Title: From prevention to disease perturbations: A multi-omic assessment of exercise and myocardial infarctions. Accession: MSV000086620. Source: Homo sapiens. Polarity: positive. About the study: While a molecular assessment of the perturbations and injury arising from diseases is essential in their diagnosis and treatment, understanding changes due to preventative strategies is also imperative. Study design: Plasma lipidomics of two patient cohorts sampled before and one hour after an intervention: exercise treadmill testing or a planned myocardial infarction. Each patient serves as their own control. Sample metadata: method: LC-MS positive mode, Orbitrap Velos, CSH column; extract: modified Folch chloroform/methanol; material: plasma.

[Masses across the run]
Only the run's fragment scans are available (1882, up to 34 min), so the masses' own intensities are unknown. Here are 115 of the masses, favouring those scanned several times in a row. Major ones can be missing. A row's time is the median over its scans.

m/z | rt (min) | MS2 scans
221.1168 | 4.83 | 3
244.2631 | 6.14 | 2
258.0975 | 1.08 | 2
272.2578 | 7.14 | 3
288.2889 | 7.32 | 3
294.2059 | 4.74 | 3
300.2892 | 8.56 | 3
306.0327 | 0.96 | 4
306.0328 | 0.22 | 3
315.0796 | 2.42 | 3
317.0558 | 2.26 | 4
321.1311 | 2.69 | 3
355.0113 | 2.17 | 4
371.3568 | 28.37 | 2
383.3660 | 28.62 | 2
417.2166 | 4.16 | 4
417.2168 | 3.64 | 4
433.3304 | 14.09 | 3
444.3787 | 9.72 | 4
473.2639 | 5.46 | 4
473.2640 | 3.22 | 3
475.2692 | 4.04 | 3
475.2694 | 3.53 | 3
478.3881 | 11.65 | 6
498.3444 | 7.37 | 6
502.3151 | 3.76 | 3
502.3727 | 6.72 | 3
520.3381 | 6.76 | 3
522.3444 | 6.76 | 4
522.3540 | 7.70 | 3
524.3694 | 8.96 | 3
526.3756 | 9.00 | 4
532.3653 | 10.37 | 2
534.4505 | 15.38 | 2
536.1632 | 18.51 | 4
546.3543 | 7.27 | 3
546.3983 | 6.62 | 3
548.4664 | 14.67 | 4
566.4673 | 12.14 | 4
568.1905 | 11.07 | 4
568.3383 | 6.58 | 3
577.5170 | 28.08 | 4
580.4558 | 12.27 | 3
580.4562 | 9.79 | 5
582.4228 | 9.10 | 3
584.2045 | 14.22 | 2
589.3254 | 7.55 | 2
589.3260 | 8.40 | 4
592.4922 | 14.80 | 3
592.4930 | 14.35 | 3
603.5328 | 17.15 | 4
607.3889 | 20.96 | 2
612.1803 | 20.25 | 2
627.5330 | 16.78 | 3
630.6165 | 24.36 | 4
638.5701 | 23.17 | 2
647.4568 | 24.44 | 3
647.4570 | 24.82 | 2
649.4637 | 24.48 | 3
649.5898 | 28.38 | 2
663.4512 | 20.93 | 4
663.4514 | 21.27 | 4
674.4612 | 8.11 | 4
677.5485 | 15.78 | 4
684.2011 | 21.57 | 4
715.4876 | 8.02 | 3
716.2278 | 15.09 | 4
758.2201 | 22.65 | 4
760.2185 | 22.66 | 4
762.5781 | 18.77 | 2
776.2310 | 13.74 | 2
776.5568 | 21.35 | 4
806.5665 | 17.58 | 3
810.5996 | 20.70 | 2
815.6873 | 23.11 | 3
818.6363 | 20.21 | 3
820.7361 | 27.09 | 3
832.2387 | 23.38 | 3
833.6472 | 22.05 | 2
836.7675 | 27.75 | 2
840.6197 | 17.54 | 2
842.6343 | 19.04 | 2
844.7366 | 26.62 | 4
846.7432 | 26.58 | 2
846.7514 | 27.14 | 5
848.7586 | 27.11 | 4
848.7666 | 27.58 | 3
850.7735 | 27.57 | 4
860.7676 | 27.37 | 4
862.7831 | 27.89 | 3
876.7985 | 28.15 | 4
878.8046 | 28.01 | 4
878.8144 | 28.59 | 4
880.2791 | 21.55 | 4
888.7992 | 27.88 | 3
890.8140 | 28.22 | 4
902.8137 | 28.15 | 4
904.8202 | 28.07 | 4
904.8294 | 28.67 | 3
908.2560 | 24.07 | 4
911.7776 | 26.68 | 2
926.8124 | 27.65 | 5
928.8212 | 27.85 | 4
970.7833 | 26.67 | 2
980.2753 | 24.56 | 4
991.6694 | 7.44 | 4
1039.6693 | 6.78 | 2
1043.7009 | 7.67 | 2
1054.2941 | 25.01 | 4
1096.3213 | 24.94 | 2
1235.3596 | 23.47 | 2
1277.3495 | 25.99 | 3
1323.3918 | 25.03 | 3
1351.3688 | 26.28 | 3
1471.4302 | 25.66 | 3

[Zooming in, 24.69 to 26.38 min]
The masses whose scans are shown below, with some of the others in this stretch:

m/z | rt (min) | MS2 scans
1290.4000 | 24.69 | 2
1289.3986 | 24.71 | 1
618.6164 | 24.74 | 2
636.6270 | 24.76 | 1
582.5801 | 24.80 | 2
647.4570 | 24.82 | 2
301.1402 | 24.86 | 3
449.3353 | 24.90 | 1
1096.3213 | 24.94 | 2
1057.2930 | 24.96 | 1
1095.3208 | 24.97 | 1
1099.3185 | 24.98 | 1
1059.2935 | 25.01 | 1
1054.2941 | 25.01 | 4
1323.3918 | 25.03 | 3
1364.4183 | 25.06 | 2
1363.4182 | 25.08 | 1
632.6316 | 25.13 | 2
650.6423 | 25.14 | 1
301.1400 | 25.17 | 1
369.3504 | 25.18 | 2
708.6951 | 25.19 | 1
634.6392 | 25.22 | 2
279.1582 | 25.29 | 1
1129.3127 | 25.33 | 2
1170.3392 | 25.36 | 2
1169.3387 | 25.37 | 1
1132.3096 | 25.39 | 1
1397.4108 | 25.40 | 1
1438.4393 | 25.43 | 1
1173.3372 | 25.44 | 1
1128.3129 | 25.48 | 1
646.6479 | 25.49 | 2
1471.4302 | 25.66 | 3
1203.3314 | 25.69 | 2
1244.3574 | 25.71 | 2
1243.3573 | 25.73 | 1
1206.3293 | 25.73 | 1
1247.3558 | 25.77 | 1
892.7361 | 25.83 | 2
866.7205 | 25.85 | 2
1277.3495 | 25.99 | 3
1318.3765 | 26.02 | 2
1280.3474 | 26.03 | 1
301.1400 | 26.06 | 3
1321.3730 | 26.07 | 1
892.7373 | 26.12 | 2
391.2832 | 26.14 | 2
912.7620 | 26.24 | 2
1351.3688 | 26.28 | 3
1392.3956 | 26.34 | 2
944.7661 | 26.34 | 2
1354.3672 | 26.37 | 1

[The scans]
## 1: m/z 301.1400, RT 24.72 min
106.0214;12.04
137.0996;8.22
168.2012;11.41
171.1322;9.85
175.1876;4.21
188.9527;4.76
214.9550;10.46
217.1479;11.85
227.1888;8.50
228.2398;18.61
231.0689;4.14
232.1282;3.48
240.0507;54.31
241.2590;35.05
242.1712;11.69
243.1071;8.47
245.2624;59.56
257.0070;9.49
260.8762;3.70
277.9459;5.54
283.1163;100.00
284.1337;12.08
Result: Ion formula probably C16H22NaO4+. A better scan would help confirm this.

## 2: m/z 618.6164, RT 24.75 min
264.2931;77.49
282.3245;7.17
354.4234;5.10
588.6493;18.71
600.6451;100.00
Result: Ion formula probably C41H80NO2+. A better scan would help confirm this. Some main peaks are unassigned, so the spectrum may be mixed.

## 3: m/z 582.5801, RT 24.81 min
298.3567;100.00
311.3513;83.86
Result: The ion is C37H76NO3+. A better scan would help confirm this.

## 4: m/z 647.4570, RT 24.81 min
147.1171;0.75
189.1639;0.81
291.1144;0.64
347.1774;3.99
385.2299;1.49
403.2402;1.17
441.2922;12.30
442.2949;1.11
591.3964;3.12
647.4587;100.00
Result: Tentatively Irgafos 168, CC(C)(C)c1ccc(OP(Oc2ccc(C(C)(C)C)cc2C(C)(C)C)Oc2ccc(C(C)(C)C)cc2C(C)(C)C)c(C(C)(C)C)c1 (C42H63O3P, [M+H]+). Likely class: Benzene and substituted derivatives.
Peak assignments:
m/z 147.1171 C11H15+
m/z 189.1639 C14H21+
m/z 291.1144 C16H20O3P+
m/z 347.1774 C20H28O3P+
m/z 403.2402 C24H36O3P+
m/z 591.3964 C38H56O3P+ (C4H8 lost)
m/z 647.4587 C42H64O3P+ precursor
Ranked candidates for C42H63O3P [M+H]+:
Irgafos 168, CC(C)(C)c1ccc(OP(Oc2ccc(C(C)(C)C)cc2C(C)(C)C)Oc2ccc(C(C)(C)C)cc2C(C)(C)C)c(C(C)(C)C)c1: 0.61
tris(3,5-ditert-butylphenyl) phosphite, CC(C)(C)c1cc(OP(Oc2cc(C(C)(C)C)cc(C(C)(C)C)c2)Oc2cc(C(C)(C)C)cc(C(C)(C)C)c2)cc(C(C)(C)C)c1: 0.07
something else: 0.32

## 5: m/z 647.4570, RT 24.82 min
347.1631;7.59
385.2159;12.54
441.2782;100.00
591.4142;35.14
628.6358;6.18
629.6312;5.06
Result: The ion is C42H64O3P+. A better scan would help confirm this.

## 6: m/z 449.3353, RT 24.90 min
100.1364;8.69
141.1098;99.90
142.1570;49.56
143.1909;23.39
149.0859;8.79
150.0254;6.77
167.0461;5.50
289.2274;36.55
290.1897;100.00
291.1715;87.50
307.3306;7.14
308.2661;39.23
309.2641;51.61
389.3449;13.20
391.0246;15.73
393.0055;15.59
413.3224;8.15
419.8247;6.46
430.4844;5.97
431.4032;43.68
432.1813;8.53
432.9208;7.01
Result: Ion formula probably C26H45N2O4+. A better scan would help confirm this.

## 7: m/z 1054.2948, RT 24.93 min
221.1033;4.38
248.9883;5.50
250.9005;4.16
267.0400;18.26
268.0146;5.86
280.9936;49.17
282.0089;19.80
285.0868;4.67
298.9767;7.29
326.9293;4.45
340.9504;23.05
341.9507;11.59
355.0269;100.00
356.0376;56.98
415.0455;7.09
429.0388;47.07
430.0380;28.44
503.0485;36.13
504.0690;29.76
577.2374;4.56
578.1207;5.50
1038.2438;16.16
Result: Likely siloxane background ion. A better scan would help confirm this.

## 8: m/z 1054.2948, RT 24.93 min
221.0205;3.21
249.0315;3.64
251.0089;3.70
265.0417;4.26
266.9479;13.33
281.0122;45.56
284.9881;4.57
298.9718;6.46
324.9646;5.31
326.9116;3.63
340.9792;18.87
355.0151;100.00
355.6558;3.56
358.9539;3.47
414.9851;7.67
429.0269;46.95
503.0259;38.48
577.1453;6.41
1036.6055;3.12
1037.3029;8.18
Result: Likely siloxane background ion. A better scan would help confirm this.

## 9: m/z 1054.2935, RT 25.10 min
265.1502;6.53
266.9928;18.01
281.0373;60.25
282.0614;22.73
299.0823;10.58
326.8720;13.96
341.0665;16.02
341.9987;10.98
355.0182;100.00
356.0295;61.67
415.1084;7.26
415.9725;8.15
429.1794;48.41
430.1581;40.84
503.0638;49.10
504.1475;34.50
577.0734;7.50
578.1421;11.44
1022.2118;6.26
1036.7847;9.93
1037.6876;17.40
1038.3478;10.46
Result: Likely siloxane background ion. A better scan would help confirm this.

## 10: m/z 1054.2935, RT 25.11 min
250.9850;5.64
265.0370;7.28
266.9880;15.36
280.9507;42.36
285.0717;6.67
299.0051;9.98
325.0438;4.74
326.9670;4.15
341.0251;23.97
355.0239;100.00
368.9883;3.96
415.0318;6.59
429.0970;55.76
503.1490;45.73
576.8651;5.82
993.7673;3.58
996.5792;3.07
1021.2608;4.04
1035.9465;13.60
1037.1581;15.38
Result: Likely siloxane background ion. A better scan would help confirm this.

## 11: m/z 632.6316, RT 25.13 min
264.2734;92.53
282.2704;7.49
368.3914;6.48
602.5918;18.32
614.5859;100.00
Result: Ion formula probably C42H82NO2+. A better scan would help confirm this. Some main peaks are unassigned, so the spectrum may be mixed.

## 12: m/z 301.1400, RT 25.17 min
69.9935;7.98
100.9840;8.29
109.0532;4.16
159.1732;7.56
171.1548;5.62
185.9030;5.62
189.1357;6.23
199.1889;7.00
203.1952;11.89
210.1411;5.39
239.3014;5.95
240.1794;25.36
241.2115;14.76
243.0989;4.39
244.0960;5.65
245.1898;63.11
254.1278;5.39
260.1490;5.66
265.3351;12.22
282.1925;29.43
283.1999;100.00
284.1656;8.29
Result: The ion is C16H22NaO4+. This ion alone may not settle the call.

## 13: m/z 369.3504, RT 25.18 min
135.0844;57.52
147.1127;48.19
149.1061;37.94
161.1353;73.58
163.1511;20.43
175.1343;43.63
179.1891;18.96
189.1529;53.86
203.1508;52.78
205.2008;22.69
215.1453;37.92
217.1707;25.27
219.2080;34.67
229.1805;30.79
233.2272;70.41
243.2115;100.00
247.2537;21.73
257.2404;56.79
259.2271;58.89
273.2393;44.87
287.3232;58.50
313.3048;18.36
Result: Ion formula probably C27H45+. Some main peaks are unassigned, so the spectrum may be mixed.

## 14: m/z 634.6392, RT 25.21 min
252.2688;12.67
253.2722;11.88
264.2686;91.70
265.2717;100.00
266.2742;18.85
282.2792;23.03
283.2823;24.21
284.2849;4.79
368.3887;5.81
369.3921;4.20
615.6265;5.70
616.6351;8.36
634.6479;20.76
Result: Likely inorganic or metal-containing ion. A better scan would help confirm this.

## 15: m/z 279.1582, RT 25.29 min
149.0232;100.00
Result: Ion C16H23O4+, likely [M+H]+ of C16H22O4; structure open. A better scan would help confirm this.
Peak assignments:
m/z 149.0232 C8H5O3+
Ranked candidates for C16H22O4 [M+H]+:
Dibutyl phthalate, CCCCOC(=O)c1ccccc1C(=O)OCCCC: 0.29
Diisobutyl phthalate, CC(C)COC(=O)c1ccccc1C(=O)OCC(C)C: 0.04
Octyl hydrogen phthalate, CCCCCCCCOC(=O)c1ccccc1C(=O)O: 0.04
something else: 0.63

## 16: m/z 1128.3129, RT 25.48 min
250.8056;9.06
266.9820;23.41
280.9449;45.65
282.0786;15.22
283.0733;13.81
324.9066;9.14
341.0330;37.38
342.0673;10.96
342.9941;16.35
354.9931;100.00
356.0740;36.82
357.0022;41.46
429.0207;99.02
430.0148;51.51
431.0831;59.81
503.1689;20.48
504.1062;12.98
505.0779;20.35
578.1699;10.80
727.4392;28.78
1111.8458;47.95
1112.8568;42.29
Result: Likely siloxane background ion. A better scan would help confirm this.

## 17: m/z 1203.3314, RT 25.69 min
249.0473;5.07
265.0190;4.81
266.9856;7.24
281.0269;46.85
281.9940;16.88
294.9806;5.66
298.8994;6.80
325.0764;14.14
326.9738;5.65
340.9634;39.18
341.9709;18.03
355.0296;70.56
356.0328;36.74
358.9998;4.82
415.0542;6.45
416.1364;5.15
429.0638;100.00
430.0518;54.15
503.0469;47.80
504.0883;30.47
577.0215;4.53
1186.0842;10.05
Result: Likely siloxane background ion. A better scan would help confirm this.

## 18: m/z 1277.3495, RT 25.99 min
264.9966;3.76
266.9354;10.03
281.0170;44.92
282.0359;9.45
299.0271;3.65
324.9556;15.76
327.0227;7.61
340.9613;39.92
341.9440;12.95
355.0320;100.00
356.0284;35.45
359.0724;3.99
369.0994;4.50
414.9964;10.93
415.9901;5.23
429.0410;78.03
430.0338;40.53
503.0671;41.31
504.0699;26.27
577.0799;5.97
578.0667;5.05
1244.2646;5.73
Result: Likely siloxane background ion. A better scan would help confirm this.

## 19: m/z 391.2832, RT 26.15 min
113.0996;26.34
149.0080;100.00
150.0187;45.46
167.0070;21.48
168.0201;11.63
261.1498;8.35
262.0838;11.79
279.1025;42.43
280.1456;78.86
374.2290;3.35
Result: The ion is C24H39O4+. A better scan would help confirm this. Some main peaks are unassigned, so the spectrum may be mixed.

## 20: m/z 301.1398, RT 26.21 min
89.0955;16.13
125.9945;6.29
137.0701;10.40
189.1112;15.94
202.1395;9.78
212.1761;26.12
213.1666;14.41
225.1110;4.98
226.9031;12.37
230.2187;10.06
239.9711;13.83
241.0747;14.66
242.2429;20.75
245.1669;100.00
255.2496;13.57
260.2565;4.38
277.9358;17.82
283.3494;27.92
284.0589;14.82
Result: Ion formula probably C16H22NaO4+. A better scan would help confirm this.

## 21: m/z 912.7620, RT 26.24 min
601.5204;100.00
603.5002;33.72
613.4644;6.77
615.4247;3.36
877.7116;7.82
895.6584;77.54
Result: Ion formula probably C57H102NO7+.
Peak assignments:
m/z 601.5204 C39H69O4+
m/z 603.5002 C38H67O5+

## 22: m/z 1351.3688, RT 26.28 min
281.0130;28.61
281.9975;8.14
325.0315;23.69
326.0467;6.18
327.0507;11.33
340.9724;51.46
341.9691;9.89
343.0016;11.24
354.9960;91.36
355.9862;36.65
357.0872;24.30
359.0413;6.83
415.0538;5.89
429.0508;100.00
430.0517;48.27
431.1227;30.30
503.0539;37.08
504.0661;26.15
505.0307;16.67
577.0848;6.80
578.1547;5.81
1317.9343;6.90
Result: Likely siloxane background ion. A better scan would help confirm this.

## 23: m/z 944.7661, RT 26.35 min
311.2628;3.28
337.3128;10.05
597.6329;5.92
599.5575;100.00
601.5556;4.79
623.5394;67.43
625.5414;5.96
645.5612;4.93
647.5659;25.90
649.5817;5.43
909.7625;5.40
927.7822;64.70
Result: Ion formula probably C61H102NO6+.
Peak assignments:
m/z 597.6329 C43H81+
m/z 599.5575 C37H75O5+
m/z 601.5556 C40H73O3+
m/z 623.5394 C42H71O3+
m/z 645.5612 C45H73O2+

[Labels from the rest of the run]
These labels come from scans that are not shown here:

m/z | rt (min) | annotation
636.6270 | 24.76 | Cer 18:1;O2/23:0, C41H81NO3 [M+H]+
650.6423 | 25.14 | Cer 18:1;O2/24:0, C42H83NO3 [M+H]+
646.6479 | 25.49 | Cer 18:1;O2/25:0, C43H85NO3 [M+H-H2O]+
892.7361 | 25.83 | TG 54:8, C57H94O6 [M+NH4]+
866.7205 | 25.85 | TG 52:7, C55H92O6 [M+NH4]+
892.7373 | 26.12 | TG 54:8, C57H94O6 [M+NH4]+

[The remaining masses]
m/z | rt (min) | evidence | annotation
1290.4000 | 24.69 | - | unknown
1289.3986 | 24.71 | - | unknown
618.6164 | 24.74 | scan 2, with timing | probably [M+H-H2O]+ of the molecule that gives 636.6270 (Cer 18:1;O2/23:0)
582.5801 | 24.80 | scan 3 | probably C37H76NO3+
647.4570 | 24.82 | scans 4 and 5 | tentatively Irgafos 168, C42H63O3P [M+H]+, usually a lab contaminant
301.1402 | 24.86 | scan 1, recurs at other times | tentatively C16H22NaO4+ (perhaps background, or a peak's tail)
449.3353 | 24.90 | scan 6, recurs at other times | tentatively C26H45N2O4+ (perhaps background, or a peak's tail)
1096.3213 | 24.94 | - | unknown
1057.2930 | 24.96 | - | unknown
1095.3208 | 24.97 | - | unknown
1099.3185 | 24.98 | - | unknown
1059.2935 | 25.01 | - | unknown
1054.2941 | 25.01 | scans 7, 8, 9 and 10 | probably a siloxane background ion
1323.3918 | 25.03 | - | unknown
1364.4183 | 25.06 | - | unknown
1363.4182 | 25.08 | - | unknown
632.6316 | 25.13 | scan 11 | tentatively C42H82NO2+ (the spectrum may be mixed)
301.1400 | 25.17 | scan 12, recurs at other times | probably C16H22NaO4+ (perhaps background, or a peak's tail)
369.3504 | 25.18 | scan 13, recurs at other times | tentatively C27H45+ (the spectrum may be mixed) (perhaps background, or a peak's tail)
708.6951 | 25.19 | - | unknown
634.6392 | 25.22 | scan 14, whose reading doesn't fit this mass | unknown
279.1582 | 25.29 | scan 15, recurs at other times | probably C16H22O4 [M+H]+ (perhaps background, or a peak's tail)
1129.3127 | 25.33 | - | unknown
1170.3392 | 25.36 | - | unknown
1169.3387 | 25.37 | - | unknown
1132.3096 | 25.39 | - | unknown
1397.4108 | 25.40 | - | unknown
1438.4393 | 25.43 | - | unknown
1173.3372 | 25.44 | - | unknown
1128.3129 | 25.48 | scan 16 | probably a siloxane background ion
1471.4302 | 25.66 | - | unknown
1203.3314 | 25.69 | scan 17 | probably a siloxane background ion
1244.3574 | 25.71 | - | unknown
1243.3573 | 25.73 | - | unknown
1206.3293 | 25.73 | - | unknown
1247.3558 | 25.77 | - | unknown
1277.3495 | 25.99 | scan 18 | probably a siloxane background ion
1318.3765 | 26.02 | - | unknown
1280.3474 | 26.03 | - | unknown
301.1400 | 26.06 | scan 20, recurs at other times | tentatively C16H22NaO4+ (perhaps background, or a peak's tail)
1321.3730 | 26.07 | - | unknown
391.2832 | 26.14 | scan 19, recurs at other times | probably C24H39O4+ (the spectrum may be mixed) (perhaps background, or a peak's tail)
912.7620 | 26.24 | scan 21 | tentatively C57H102NO7+
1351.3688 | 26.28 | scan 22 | probably a siloxane background ion
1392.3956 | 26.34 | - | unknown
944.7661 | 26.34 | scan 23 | tentatively C61H102NO6+
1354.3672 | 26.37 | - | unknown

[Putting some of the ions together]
- At 24.76 min, 2 masses probably come from one molecule, Cer 18:1;O2/23:0 (C41H81NO3): 636.6270 [M+H]+ and 618.6164 [M+H-H2O]+.